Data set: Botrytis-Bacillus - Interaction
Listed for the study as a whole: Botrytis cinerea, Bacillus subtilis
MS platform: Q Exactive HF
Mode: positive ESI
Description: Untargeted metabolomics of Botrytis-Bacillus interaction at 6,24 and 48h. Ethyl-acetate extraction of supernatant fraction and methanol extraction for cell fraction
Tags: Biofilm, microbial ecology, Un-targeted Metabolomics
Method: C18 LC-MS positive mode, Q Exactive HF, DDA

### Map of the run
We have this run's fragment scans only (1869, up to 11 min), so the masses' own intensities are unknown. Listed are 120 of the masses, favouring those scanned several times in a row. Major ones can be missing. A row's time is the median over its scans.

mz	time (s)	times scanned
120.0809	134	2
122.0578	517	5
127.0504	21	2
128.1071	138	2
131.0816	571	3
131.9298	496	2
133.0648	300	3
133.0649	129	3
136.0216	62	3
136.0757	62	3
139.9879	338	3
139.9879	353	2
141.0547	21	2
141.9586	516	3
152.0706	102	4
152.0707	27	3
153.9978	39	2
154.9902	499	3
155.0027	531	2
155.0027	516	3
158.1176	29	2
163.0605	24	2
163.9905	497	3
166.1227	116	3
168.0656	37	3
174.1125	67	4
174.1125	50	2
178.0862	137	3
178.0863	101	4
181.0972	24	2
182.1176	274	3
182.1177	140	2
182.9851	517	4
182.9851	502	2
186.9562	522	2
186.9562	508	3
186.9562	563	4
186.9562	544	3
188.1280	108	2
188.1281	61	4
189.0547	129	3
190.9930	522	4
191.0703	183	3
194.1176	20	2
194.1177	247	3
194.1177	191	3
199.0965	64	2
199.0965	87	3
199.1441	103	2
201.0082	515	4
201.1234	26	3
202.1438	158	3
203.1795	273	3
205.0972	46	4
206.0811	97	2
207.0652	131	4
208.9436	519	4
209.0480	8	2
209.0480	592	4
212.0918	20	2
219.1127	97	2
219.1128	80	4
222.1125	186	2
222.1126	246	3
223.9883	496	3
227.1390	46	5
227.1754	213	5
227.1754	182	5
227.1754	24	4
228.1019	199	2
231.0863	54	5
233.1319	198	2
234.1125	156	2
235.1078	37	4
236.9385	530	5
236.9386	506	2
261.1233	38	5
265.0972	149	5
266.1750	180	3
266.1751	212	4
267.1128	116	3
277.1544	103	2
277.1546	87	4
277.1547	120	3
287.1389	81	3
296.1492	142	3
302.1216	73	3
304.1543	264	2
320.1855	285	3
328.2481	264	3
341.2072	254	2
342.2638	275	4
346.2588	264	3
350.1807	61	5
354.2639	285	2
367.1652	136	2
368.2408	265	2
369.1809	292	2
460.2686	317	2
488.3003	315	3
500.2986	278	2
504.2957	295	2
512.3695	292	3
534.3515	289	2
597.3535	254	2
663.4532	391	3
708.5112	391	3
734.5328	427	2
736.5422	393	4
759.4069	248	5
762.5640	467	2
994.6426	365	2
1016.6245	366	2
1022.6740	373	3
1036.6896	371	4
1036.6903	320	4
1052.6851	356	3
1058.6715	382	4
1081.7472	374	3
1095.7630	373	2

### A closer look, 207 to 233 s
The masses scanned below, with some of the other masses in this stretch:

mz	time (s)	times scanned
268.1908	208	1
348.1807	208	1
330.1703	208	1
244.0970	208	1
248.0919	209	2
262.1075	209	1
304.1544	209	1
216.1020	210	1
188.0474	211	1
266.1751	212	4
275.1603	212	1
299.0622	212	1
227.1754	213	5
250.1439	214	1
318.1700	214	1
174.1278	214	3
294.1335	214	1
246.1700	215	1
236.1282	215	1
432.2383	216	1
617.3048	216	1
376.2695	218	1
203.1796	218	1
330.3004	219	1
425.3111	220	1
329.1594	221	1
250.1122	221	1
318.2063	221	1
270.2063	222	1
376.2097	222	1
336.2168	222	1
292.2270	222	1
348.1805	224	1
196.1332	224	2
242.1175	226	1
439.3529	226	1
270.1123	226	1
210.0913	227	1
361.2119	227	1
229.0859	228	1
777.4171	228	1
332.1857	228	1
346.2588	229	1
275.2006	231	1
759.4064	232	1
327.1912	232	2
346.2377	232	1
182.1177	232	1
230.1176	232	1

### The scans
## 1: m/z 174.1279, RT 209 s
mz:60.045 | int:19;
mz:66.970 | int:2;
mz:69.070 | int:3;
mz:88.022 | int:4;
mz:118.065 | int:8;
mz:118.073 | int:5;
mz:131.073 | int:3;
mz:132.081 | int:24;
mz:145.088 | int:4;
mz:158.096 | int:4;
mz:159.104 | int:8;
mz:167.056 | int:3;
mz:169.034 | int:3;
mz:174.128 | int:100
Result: [M+H]+ of C12H15N, probably 2,2,4-Trimethyl-1,2-dihydroquinoline, CC1=CC(C)(C)Nc2ccccc21. Likely class: Quinolines and derivatives.
Peak assignments:
- 69.070 C5H9+
- 118.065 C8H8N+ (C4H8 lost)
- 131.073 C9H9N+•
- 132.081 C9H10N+ (C3H6 lost)
- 145.088 C10H11N+•
- 158.096 C11H12N+ (CH4 lost)
- 159.104 C11H13N+•
- 174.128 C12H16N+ (precursor)
Ranked candidates for C12H15N [M+H]+:
- 2,2,4-Trimethyl-1,2-dihydroquinoline, CC1=CC(C)(C)Nc2ccccc21, p=0.81
- other, p=0.19

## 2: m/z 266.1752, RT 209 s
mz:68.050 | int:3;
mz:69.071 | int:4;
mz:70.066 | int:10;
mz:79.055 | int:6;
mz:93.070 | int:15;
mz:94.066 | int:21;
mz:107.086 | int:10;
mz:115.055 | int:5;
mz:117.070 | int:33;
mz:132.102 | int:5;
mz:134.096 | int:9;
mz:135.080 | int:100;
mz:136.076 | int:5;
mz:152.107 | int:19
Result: Ion formula C15H24NO3+; adduct and structure open.
Peak assignments:
- 70.066 C4H8N+
- 79.055 C6H7+
- 93.070 C7H9+
- 94.066 C6H8N+
- 107.086 C8H11+
- 115.055 C9H7+
- 117.070 C9H9+
- 132.102 C6H14NO2+
- 134.096 C9H12N+
- 135.080 C9H11O+
- 136.076 C8H10NO+
- 152.107 C9H14NO+

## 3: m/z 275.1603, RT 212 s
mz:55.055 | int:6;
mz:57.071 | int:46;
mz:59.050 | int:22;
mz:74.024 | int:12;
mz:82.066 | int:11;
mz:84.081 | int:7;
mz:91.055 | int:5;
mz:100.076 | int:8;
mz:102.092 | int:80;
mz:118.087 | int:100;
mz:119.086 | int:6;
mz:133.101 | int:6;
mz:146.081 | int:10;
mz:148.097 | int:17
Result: Ion formula C12H23N2O5+; adduct and structure open. Likely class: Carboxylic acids and derivatives.
Peak assignments:
- 55.055 C4H7+
- 57.071 C4H9+
- 59.050 C3H7O+
- 74.024 C2H4NO2+
- 82.066 C5H8N+
- 84.081 C5H10N+
- 91.055 C7H7+
- 100.076 C5H10NO+
- 102.092 C5H12NO+
- 118.087 C5H12NO2+
- 119.086 C9H11+
- 133.101 C10H13+
- 146.081 C6H12NO3+
- 148.097 C6H14NO3+

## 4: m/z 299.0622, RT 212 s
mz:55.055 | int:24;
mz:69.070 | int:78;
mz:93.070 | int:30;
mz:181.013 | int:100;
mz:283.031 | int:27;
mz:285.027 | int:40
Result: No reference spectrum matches. No confident formula. By mass alone: 93.070 C7H9+, 69.070 C5H9+, 55.055 C4H7+.

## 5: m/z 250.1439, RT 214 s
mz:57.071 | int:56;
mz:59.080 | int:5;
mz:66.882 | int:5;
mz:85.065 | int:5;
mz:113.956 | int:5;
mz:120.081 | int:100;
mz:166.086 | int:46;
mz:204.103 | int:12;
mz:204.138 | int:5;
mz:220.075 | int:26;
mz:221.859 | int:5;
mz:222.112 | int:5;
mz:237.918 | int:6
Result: Ion formula C14H20NO3+; adduct and structure open. Likely class: Carboxylic acids and derivatives.
Peak assignments:
- 57.071 C4H9+
- 85.065 C5H9O+
- 120.081 C8H10N+
- 166.086 C9H12NO2+ (C5H8O lost)
- 204.103 C12H14NO2+ (C2H6O lost)
- 204.138 C13H18NO+ (CH2O2 lost)

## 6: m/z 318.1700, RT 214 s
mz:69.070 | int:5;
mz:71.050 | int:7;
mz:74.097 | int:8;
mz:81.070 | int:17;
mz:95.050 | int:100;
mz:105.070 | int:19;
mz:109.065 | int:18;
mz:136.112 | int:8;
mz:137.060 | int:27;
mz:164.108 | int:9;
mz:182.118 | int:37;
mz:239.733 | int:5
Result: Ion formula C18H24NO4+; adduct and structure open.
Peak assignments:
- 69.070 C5H9+
- 71.050 C4H7O+
- 74.097 C4H12N+
- 81.070 C6H9+
- 95.050 C6H7O+
- 105.070 C8H9+
- 109.065 C7H9O+
- 136.112 C9H14N+
- 137.060 C8H9O2+
- 164.108 C10H14NO+
- 182.118 C10H16NO2+

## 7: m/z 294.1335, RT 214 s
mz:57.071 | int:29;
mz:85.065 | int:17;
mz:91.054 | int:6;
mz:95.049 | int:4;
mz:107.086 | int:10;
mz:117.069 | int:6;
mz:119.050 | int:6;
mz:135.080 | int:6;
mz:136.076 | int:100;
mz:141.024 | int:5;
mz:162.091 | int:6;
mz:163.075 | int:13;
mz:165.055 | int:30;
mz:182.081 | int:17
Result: C15H20NO5+; most likely C15H19NO5 as [M+H]+. No structure assigned. Likely class: Carboxylic acids and derivatives.
Peak assignments:
- 57.071 C4H9+
- 85.065 C5H9O+
- 91.054 C7H7+
- 95.049 C6H7O+
- 107.086 C8H11+
- 117.069 C9H9+
- 119.050 C8H7O+
- 135.080 C9H11O+
- 136.076 C8H10NO+
- 162.091 C10H12NO+
- 165.055 C9H9O3+
- 182.081 C9H12NO3+

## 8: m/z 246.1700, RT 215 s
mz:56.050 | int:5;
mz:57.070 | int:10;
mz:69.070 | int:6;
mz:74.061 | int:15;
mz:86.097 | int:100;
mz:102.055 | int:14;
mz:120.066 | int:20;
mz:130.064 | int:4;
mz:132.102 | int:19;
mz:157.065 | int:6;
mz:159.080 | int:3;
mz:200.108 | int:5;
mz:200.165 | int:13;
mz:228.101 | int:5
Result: Ion formula C12H24NO4+; adduct and structure open. Likely class: Carboxylic acids and derivatives.
Peak assignments:
- 56.050 C3H6N+
- 57.070 C4H9+
- 69.070 C5H9+
- 74.061 C3H8NO+
- 86.097 C5H12N+
- 102.055 C4H8NO2+
- 120.066 C4H10NO3+
- 130.064 C9H8N+
- 132.102 C6H14NO2+
- 200.165 C11H22NO2+ (CH2O2 lost)

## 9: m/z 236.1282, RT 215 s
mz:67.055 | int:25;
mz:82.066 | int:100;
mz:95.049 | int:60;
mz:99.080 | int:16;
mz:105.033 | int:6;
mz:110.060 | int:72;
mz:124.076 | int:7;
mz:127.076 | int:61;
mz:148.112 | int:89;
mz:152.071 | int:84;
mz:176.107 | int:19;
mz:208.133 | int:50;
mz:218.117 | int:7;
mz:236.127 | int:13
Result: C13H18NO3+; most likely C13H17NO3 as [M+H]+. No structure assigned.
Peak assignments:
- 67.055 C5H7+
- 82.066 C5H8N+
- 95.049 C6H7O+
- 99.080 C6H11O+
- 105.033 C7H5O+
- 110.060 C6H8NO+
- 124.076 C7H10NO+
- 127.076 C7H11O2+
- 148.112 C10H14N+ (C3H4O3 lost)
- 152.071 C8H10NO2+ (C5H8O lost)
- 176.107 C11H14NO+ (C2H4O2 lost)
- 208.133 C12H18NO2+ (CO lost)
- 218.117 C13H16NO2+ (H2O lost)
- 236.127 C13H18NO3+ (precursor)

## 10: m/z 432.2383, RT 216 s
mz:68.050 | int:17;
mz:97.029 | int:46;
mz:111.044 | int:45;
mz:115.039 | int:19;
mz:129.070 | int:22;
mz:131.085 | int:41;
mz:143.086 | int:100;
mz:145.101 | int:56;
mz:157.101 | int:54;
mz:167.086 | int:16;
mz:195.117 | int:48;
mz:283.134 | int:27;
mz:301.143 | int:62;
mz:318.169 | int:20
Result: Tentative composition C24H34NO6+.
Peak assignments:
- 68.050 C4H6N+
- 97.029 C5H5O2+
- 111.044 C6H7O2+
- 115.039 C5H7O3+
- 129.070 C10H9+
- 131.085 C10H11+
- 143.086 C11H11+
- 145.101 C11H13+
- 157.101 C12H13+
- 167.086 C13H11+
- 195.117 C15H15+
- 283.134 C18H19O3+
- 301.143 C18H21O4+

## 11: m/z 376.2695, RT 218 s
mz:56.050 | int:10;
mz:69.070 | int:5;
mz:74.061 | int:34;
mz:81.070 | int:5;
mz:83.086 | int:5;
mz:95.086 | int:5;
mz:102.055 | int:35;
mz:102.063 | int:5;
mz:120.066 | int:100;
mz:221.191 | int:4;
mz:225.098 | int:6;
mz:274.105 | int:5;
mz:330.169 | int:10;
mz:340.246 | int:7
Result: Tentative composition C19H38NO6+.
Peak assignments:
- 56.050 C3H6N+
- 69.070 C5H9+
- 74.061 C3H8NO+
- 81.070 C6H9+
- 83.086 C6H11+
- 95.086 C7H11+
- 102.055 C4H8NO2+
- 120.066 C4H10NO3+

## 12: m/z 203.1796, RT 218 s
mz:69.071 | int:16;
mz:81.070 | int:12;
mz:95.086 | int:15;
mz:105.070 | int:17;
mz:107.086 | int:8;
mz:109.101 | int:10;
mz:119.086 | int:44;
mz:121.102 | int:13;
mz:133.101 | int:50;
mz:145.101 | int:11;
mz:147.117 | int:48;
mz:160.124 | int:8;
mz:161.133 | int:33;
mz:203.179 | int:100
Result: Ion formula C15H23+; adduct and structure open.
Peak assignments:
- 69.071 C5H9+
- 81.070 C6H9+
- 95.086 C7H11+
- 105.070 C8H9+ (C7H14 lost)
- 107.086 C8H11+ (C7H12 lost)
- 109.101 C8H13+ (C7H10 lost)
- 119.086 C9H11+ (C6H12 lost)
- 121.102 C9H13+ (C6H10 lost)
- 133.101 C10H13+ (C5H10 lost)
- 145.101 C11H13+ (C4H10 lost)
- 147.117 C11H15+ (C4H8 lost)
- 160.124 C12H16+•
- 161.133 C12H17+ (C3H6 lost)
- 203.179 C15H23+ (precursor)

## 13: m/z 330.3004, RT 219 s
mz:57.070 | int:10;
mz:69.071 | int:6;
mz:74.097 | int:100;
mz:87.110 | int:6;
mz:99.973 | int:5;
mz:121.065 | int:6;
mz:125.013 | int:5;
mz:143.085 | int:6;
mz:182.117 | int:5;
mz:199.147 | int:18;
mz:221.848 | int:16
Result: Ion formula C19H40NO3+; adduct and structure open.
Peak assignments:
- 57.070 C4H9+
- 69.071 C5H9+
- 74.097 C4H12N+
- 121.065 C8H9O+

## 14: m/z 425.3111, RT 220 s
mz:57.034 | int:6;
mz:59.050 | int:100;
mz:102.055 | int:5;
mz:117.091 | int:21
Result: [M+H]+ of C21H44O8: PPG (7), CC(O)COC(C)COC(C)COC(C)COC(C)COC(C)COC(C)CO. Likely class: Organooxygen compounds.
Peak assignments:
- 57.034 C3H5O+
- 59.050 C3H7O+
- 117.091 C6H13O2+
Ranked candidates for C21H44O8 [M+H]+:
- PPG (7), CC(O)COC(C)COC(C)COC(C)COC(C)COC(C)COC(C)CO, p=0.97
- other, p=0.03

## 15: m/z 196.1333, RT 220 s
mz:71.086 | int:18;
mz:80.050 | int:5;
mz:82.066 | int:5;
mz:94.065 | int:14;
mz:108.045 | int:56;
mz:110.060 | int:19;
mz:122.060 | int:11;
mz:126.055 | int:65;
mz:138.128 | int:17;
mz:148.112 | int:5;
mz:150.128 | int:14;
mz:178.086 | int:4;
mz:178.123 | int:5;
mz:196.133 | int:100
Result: Ion formula C11H18NO2+; adduct and structure open.
Peak assignments:
- 71.086 C5H11+
- 80.050 C5H6N+
- 82.066 C5H8N+
- 94.065 C6H8N+
- 108.045 C6H6NO+ (C5H12O lost)
- 110.060 C6H8NO+ (C5H10O lost)
- 122.060 C7H8NO+ (C4H10O lost)
- 126.055 C6H8NO2+ (C5H10 lost)
- 138.128 C9H16N+ (C2H2O2 lost)
- 148.112 C10H14N+ (CH4O2 lost)
- 150.128 C10H16N+ (CH2O2 lost)
- 178.123 C11H16NO+ (H2O lost)
- 196.133 C11H18NO2+ (precursor)

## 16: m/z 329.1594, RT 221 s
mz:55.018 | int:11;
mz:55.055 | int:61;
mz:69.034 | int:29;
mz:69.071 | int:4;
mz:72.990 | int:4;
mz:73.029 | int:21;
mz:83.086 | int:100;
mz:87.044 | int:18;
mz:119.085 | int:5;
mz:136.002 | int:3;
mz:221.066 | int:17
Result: Tentative composition C16H25O7+.
Peak assignments:
- 55.018 C3H3O+
- 55.055 C4H7+
- 69.034 C4H5O+
- 69.071 C5H9+
- 73.029 C3H5O2+
- 83.086 C6H11+
- 87.044 C4H7O2+
- 119.085 C9H11+
- 221.066 C8H13O7+

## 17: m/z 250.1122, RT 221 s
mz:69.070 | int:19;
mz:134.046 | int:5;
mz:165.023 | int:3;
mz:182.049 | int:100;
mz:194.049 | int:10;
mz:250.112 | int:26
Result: [M+H]+ of C11H15N5S; best candidate, uncertain: N-(3-methylbut-2-enyl)-2-methylsulfanyl-7H-purin-6-amine, CSc1nc(NCC=C(C)C)c2[nH]cnc2n1.
Peak assignments:
- 69.070 C5H9+
- 134.046 C5H4N5+
- 182.049 C6H8N5S+ (C5H8 lost)
- 194.049 C7H8N5S+ (C4H8 lost)
- 250.112 C11H16N5S+ (precursor)
Ranked candidates for C11H15N5S [M+H]+:
- N-(3-methylbut-2-enyl)-2-methylsulfanyl-7H-purin-6-amine, CSc1nc(NCC=C(C)C)c2[nH]cnc2n1, p=0.62
- other, p=0.38

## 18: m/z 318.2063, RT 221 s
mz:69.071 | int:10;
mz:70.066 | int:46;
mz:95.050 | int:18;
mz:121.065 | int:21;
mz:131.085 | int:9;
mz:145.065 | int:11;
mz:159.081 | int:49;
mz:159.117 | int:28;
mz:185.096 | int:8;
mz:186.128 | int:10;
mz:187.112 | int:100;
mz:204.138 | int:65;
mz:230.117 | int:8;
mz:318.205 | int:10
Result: Ion formula C19H28NO3+; adduct and structure open.
Peak assignments:
- 69.071 C5H9+
- 70.066 C4H8N+
- 95.050 C6H7O+
- 121.065 C8H9O+
- 131.085 C10H11+
- 145.065 C10H9O+
- 159.081 C11H11O+
- 159.117 C12H15+
- 185.096 C13H13O+
- 186.128 C13H16N+
- 187.112 C13H15O+
- 204.138 C13H18NO+
- 230.117 C14H16NO2+ (C5H12O lost)
- 318.205 C19H28NO3+ (precursor)

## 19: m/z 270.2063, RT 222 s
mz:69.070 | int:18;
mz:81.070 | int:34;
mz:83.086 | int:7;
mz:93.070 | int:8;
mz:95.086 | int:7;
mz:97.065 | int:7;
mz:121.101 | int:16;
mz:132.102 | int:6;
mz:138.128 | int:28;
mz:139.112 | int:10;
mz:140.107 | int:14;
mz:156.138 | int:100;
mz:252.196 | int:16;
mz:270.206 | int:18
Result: C15H28NO3+; most likely C15H27NO3 as [M+H]+. No structure assigned.
Peak assignments:
- 69.070 C5H9+
- 81.070 C6H9+
- 83.086 C6H11+
- 93.070 C7H9+
- 95.086 C7H11+
- 97.065 C6H9O+
- 121.101 C9H13+
- 132.102 C6H14NO2+
- 138.128 C9H16N+
- 139.112 C9H15O+
- 140.107 C8H14NO+
- 156.138 C9H18NO+
- 252.196 C15H26NO2+ (H2O lost)
- 270.206 C15H28NO3+ (precursor)

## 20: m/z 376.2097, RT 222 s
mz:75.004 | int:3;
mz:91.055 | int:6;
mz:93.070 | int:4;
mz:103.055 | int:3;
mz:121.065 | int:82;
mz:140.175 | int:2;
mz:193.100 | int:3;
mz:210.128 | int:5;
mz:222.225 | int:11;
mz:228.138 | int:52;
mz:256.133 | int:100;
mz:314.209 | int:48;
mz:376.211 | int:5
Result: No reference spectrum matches. Formula candidates: C19H31NNaO5+ 0.11. By mass alone: 121.065 C8H9O+, 91.055 C7H7+.

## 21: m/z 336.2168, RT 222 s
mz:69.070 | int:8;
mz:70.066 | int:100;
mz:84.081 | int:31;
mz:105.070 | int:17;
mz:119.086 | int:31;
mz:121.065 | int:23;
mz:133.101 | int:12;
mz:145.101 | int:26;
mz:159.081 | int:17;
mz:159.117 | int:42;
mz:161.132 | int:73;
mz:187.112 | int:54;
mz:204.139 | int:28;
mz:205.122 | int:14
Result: C19H30NO4+; most likely C19H29NO4 as [M+H]+. No structure assigned.
Peak assignments:
- 69.070 C5H9+
- 70.066 C4H8N+
- 84.081 C5H10N+
- 105.070 C8H9+
- 119.086 C9H11+
- 121.065 C8H9O+
- 133.101 C10H13+
- 145.101 C11H13+
- 159.081 C11H11O+
- 159.117 C12H15+
- 161.132 C12H17+
- 187.112 C13H15O+
- 204.139 C13H18NO+
- 205.122 C13H17O2+

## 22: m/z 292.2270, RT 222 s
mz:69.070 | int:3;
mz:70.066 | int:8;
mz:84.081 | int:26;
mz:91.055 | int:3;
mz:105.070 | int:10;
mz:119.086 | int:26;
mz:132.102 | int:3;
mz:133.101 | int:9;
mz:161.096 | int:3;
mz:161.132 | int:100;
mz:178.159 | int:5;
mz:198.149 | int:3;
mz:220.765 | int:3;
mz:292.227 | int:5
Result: Ion formula C18H30NO2+; adduct and structure open.
Peak assignments:
- 70.066 C4H8N+
- 84.081 C5H10N+
- 105.070 C8H9+
- 119.086 C9H11+
- 133.101 C10H13+
- 161.132 C12H17+
- 178.159 C12H20N+
- 292.227 C18H30NO2+ (precursor)

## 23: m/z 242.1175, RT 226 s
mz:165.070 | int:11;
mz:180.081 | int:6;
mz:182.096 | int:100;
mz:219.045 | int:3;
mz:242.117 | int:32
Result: Ion formula C15H16NO2+; adduct and structure open.
Peak assignments:
- 165.070 C13H9+ (C2H7NO2 lost)
- 180.081 C13H10N+ (C2H6O2 lost)
- 182.096 C13H12N+ (C2H4O2 lost)
- 242.117 C15H16NO2+ (precursor)

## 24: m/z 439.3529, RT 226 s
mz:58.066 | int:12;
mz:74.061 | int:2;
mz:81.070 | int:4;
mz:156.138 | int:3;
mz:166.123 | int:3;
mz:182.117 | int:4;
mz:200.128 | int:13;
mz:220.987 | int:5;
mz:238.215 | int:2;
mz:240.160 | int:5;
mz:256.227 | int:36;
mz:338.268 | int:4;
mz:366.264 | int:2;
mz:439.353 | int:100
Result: [M+H]+ of C25H46N2O4; best candidate, uncertain: CC1(C)CC2(CC(C)(C)N1)OC1(CCCCCCCCCCC1)N(CC(O)CO)C2=O.
Peak assignments:
- 58.066 C3H8N+
- 74.061 C3H8NO+
- 81.070 C6H9+
- 156.138 C9H18NO+
- 166.123 C10H16NO+
- 182.117 C10H16NO2+
- 200.128 C10H18NO3+
- 240.160 C13H22NO3+
- 256.227 C15H30NO2+
- 338.268 C20H36NO3+
- 366.264 C21H36NO4+ (C4H11N lost)
- 439.353 C25H47N2O4+ (precursor)
Ranked candidates for C25H46N2O4 [M+H]+:
- CC1(C)CC2(CC(C)(C)N1)OC1(CCCCCCCCCCC1)N(CC(O)CO)C2=O, p=0.62
- other, p=0.38

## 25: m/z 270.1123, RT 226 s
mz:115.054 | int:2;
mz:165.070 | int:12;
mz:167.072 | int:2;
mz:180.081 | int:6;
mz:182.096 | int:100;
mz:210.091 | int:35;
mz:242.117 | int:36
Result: C16H16NO3+; most likely C16H15NO3 as [M+H]+. No structure assigned.
Peak assignments:
- 165.070 C13H9+
- 180.081 C13H10N+ (C3H6O3 lost)
- 182.096 C13H12N+ (C3H4O3 lost)
- 210.091 C14H12NO+ (C2H4O2 lost)
- 242.117 C15H16NO2+ (CO lost)

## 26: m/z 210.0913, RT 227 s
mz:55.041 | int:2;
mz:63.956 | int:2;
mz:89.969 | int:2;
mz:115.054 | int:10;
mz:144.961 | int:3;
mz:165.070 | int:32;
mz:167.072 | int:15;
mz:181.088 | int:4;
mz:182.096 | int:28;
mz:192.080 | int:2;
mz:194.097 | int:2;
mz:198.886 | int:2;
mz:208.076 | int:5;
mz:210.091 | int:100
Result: Ion formula C14H12NO+; adduct and structure open.
Peak assignments:
- 115.054 C9H7+ (C5H5NO lost)
- 165.070 C13H9+ (CH3NO lost)
- 167.072 C12H9N+•
- 182.096 C13H12N+ (CO lost)
- 192.080 C14H10N+ (H2O lost)
- 210.091 C14H12NO+ (precursor)

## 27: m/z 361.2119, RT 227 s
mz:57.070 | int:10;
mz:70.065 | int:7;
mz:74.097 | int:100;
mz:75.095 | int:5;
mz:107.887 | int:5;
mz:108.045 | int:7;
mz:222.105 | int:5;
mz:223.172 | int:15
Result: Tentative composition C20H29N2O4+.
Peak assignments:
- 57.070 C4H9+
- 70.065 C4H8N+
- 74.097 C4H12N+
- 108.045 C6H6NO+

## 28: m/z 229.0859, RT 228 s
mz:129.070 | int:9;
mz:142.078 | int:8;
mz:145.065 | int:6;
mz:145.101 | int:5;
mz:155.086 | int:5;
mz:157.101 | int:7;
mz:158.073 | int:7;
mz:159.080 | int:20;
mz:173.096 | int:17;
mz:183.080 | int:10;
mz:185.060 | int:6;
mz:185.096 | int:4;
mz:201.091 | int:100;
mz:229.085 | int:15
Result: Ion formula C14H13O3+; adduct and structure open.
Peak assignments:
- 129.070 C10H9+
- 145.065 C10H9O+ (C4H4O2 lost)
- 145.101 C11H13+ (C3O3 lost)
- 155.086 C12H11+ (C2H2O3 lost)
- 157.101 C12H13+ (C2O3 lost)
- 159.080 C11H11O+ (C3H2O2 lost)
- 173.096 C12H13O+ (C2O2 lost)
- 183.080 C13H11O+ (CH2O2 lost)
- 185.060 C12H9O2+ (C2H4O lost)
- 201.091 C13H13O2+ (CO lost)
- 229.085 C14H13O3+ (precursor)

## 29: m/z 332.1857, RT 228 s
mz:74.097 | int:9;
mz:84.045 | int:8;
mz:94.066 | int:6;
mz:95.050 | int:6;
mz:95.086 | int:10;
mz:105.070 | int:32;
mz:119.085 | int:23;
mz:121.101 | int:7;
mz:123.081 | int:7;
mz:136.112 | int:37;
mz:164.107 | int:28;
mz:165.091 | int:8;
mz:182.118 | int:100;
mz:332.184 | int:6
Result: Ion formula C19H26NO4+; adduct and structure open.
Peak assignments:
- 74.097 C4H12N+
- 84.045 C4H6NO+
- 94.066 C6H8N+
- 95.050 C6H7O+
- 95.086 C7H11+
- 105.070 C8H9+
- 119.085 C9H11+
- 121.101 C9H13+
- 123.081 C8H11O+
- 136.112 C9H14N+
- 164.107 C10H14NO+
- 165.091 C10H13O2+
- 182.118 C10H16NO2+
- 332.184 C19H26NO4+ (precursor)

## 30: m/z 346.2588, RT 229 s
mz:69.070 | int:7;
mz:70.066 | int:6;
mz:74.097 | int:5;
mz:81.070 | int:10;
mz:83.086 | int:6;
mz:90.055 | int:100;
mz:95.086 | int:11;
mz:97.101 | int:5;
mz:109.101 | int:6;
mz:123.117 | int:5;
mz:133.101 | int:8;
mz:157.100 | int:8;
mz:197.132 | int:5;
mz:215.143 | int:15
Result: C18H36NO5+; most likely C18H35NO5 as [M+H]+. No structure assigned.
Peak assignments:
- 69.070 C5H9+
- 70.066 C4H8N+
- 74.097 C4H12N+
- 81.070 C6H9+
- 83.086 C6H11+
- 90.055 C3H8NO2+
- 95.086 C7H11+
- 97.101 C7H13+
- 109.101 C8H13+
- 123.117 C9H15+
- 133.101 C10H13+
- 215.143 C15H19O+

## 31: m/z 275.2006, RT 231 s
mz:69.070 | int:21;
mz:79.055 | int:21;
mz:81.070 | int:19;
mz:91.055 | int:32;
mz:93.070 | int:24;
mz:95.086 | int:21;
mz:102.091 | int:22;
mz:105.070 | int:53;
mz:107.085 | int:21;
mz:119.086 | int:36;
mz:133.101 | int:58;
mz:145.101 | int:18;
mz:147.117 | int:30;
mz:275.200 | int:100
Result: Ion formula C18H27O2+; adduct and structure open. Likely class: Fatty Acyls.
Peak assignments:
- 69.070 C5H9+
- 79.055 C6H7+
- 81.070 C6H9+
- 91.055 C7H7+
- 93.070 C7H9+
- 95.086 C7H11+
- 105.070 C8H9+
- 107.085 C8H11+
- 119.086 C9H11+
- 133.101 C10H13+
- 145.101 C11H13+
- 147.117 C11H15+
- 275.200 C18H27O2+ (precursor)

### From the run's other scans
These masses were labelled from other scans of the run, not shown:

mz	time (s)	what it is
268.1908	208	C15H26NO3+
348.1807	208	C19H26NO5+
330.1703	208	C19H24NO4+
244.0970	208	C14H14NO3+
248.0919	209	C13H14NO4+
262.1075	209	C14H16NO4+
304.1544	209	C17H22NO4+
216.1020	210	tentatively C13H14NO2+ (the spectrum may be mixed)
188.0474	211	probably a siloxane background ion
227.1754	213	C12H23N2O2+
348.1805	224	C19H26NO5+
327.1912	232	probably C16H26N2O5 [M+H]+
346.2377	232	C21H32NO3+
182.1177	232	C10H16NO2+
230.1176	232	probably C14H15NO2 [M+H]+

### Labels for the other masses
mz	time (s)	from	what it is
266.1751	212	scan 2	C15H24NO3+
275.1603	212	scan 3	C12H23N2O5+
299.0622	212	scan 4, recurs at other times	unknown (perhaps background, or a peak's tail)
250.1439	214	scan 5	C14H20NO3+
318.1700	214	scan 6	C18H24NO4+
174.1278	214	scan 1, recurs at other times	likely 2,2,4-Trimethyl-1,2-dihydroquinoline, C12H15N [M+H]+, usually a lab contaminant (perhaps background, or a peak's tail)
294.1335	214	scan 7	probably C15H19NO5 [M+H]+
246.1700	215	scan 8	C12H24NO4+
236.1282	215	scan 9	probably C13H17NO3 [M+H]+
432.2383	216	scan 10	tentatively C24H34NO6+
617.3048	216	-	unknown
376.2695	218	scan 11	tentatively C19H38NO6+
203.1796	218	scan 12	C15H23+
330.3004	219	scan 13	C19H40NO3+
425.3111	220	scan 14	PPG (7), C21H44O8 [M+H]+, usually a lab contaminant
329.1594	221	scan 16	tentatively C16H25O7+
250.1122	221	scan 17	tentatively N-(3-methylbut-2-enyl)-2-methylsulfanyl-7H-purin-6-amine, C11H15N5S [M+H]+
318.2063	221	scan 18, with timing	probably [M+H-H2O]+ of the molecule that gives 336.2168 (C19H29NO4)
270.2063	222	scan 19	probably C15H27NO3 [M+H]+
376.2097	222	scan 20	unknown
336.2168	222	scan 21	probably C19H29NO4 [M+H]+
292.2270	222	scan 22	C18H30NO2+
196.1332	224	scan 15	C11H18NO2+
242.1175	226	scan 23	C15H16NO2+
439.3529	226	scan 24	tentatively CC1(C)CC2(CC(C)(C)N1)OC1(CCCCCCCCCCC1)N(CC(O)CO)C2=O, C25H46N2O4 [M+H]+, usually a lab contaminant
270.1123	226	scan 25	probably C16H15NO3 [M+H]+
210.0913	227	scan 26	C14H12NO+
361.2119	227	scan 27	tentatively C20H29N2O4+
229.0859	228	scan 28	C14H13O3+
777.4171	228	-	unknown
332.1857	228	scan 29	C19H26NO4+
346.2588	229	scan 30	probably C18H35NO5 [M+H]+
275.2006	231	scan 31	C18H27O2+
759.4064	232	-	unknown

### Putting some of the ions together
- At 222 s, 2 masses probably come from one molecule, C19H29NO4: 336.2168 [M+H]+ and 318.2063 [M+H-H2O]+.